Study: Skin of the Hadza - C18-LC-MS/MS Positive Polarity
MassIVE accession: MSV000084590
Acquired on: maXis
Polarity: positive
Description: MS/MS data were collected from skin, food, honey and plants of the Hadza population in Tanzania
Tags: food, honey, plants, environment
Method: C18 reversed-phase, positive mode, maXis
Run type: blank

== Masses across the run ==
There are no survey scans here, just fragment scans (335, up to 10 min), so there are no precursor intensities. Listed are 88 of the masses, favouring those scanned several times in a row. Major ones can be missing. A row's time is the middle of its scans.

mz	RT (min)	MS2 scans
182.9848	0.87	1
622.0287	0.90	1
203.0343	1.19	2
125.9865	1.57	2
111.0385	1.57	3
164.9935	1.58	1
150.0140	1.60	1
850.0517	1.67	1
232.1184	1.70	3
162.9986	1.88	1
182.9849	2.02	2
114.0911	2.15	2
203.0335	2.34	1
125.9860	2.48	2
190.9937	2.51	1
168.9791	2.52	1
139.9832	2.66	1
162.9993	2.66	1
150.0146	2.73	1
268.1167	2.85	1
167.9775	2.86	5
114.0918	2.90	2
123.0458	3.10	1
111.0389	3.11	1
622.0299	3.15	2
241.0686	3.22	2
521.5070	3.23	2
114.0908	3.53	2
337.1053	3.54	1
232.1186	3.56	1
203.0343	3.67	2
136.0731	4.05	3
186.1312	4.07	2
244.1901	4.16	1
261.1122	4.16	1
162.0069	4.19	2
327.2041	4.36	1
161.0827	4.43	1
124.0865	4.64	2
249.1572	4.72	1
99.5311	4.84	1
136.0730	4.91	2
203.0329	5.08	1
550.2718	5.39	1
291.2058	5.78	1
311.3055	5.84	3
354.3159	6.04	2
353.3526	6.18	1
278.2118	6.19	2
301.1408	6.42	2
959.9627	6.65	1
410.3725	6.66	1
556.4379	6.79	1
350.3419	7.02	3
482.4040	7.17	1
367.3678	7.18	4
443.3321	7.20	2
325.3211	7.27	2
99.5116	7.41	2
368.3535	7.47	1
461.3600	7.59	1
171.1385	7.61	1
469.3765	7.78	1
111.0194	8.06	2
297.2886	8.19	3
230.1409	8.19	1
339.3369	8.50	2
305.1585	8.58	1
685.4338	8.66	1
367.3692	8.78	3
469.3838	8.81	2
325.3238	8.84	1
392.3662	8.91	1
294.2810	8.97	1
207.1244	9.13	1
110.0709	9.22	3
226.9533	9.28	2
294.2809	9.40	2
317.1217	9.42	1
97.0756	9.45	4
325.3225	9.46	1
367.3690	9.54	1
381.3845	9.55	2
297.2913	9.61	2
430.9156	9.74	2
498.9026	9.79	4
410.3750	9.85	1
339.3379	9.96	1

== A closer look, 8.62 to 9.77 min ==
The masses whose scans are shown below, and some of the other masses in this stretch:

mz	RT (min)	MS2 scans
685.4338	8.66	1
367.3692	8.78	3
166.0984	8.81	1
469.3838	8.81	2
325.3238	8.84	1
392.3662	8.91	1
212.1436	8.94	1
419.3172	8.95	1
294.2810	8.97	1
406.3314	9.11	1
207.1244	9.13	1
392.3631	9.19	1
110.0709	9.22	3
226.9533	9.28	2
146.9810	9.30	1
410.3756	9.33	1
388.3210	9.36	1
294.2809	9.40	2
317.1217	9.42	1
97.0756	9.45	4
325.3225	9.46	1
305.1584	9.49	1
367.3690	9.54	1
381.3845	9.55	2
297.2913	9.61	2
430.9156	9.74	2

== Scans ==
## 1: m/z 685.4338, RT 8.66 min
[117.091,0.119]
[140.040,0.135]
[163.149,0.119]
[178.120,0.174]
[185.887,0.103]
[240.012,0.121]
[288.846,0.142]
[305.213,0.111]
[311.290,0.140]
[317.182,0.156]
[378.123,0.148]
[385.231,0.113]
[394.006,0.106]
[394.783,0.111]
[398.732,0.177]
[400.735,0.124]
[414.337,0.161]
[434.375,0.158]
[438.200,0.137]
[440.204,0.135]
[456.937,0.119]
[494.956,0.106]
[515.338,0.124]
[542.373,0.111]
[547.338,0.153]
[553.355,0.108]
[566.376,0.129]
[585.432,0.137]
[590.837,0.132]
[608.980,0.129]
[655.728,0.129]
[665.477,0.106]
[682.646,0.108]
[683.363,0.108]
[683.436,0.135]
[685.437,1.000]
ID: Best ion formula, uncertain: C42H63NaO4P+. This ion alone may not settle the call.

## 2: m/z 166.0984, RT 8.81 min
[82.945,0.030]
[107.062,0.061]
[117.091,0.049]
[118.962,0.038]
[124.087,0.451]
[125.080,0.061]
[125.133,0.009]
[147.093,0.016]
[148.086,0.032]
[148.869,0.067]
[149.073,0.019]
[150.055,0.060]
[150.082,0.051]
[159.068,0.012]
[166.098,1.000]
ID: Neutral losses: C2H2O to 124.087. Ion C8H12N3O+, likely [M+H]+ of C8H11N3O; structure open. This scan alone may not settle the call.
Possible structures for C8H11N3O [M+H]+ (probability): N-(2,5-dimethylpyrimidin-4-yl)acetamide, CC(=O)Nc1nc(C)ncc1C (in silico): 0.06; N-(2,6-dimethylpyrimidin-4-yl)acetamide, CC(=O)Nc1cc(C)nc(C)n1 (in silico): 0.05; N-(4,6-dimethylpyrimidin-2-yl)acetamide, CC(=O)Nc1nc(C)cc(C)n1: 0.05; other: 0.84

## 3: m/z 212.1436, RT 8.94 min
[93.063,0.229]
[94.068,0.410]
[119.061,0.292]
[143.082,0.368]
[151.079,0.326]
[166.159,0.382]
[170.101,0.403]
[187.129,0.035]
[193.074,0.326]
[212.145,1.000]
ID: Best ion formula, uncertain: C15H18N+. This scan alone may not settle the call.

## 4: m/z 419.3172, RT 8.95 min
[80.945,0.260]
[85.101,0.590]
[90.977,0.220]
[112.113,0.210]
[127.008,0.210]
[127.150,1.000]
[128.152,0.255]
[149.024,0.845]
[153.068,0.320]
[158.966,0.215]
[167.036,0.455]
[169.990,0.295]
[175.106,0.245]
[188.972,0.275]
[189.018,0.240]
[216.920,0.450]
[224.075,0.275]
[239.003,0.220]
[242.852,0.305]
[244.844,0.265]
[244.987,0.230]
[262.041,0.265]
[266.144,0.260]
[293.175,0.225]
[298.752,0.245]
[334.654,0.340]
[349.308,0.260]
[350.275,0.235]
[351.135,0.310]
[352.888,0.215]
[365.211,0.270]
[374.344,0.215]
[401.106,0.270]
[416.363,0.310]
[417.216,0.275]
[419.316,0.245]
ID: Best ion formula, uncertain: C26H43O4+. Much of the strong signal is not assigned to this ion.

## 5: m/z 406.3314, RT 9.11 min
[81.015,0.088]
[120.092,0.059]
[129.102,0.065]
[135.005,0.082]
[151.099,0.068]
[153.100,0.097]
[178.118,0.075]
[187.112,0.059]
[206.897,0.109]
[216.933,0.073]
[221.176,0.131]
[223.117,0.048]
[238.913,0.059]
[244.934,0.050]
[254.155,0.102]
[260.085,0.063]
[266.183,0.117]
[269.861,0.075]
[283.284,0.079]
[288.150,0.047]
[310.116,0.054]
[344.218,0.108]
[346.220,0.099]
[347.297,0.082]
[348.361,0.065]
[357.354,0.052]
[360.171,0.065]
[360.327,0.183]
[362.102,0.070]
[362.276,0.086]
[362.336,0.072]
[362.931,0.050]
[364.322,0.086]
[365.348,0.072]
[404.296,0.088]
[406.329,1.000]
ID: Neutral losses: C2H2O to 364.322, CH2O2 to 360.327. Best ion formula, uncertain: C25H44NO3+. This scan alone may not settle the call.

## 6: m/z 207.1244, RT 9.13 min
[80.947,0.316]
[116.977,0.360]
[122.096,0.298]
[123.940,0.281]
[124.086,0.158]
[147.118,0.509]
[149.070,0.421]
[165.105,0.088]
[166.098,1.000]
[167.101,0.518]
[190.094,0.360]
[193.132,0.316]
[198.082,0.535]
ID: Best ion formula, uncertain: C10H15N4O+. This ion alone may not settle the call.

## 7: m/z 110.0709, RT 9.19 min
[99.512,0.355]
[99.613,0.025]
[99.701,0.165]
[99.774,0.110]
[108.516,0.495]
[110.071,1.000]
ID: Best ion formula, uncertain: C5H8N3+. This scan alone may not settle the call.

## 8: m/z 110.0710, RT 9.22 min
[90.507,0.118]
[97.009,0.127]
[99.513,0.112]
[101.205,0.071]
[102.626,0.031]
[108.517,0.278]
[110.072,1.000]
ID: Best ion formula, uncertain: C5H8N3+. This scan alone may not settle the call.

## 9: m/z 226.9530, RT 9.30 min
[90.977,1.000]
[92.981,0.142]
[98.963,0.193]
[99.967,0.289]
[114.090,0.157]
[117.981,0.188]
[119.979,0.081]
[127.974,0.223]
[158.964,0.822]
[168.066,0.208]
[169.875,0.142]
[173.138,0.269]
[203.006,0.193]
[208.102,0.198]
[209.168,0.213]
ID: Reads as salt cluster ion. This scan alone may not settle the call.

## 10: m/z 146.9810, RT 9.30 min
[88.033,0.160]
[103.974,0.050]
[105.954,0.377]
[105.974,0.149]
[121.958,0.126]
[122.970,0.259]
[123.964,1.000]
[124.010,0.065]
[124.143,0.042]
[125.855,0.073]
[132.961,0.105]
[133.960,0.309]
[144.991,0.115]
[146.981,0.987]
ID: Reads as inorganic or metal-containing ion.

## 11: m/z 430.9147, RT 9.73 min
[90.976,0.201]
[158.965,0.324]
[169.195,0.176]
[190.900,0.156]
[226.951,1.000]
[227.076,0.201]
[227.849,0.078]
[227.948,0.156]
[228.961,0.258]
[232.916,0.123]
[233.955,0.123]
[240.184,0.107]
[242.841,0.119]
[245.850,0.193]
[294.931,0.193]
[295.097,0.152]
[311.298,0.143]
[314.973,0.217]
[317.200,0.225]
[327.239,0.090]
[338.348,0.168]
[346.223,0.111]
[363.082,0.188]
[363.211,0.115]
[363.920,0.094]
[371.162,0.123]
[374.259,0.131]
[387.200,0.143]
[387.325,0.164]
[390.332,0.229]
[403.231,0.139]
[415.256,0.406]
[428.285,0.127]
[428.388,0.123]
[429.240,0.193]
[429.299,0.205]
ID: Reads as salt cluster ion. This scan alone may not settle the call.

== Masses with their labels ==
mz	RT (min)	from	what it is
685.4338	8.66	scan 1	tentatively C42H63NaO4P+
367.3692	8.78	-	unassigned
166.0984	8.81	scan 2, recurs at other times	probably C8H11N3O [M+H]+ (perhaps background, or a peak's tail)
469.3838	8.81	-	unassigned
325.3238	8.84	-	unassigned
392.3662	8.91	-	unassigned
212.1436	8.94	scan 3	tentatively C15H18N+
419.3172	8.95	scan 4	tentatively C26H43O4+ (the spectrum may be mixed)
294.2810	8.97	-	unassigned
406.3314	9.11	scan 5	tentatively C25H44NO3+
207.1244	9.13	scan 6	tentatively C10H15N4O+
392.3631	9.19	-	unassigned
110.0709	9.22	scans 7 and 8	tentatively C5H8N3+
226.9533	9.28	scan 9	probably a salt cluster ion
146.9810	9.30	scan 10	probably an inorganic or metal-containing ion
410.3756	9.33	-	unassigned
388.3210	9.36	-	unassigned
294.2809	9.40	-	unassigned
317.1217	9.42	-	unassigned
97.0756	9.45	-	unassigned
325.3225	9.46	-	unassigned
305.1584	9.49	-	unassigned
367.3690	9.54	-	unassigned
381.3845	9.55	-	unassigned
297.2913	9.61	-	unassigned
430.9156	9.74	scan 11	probably a salt cluster ion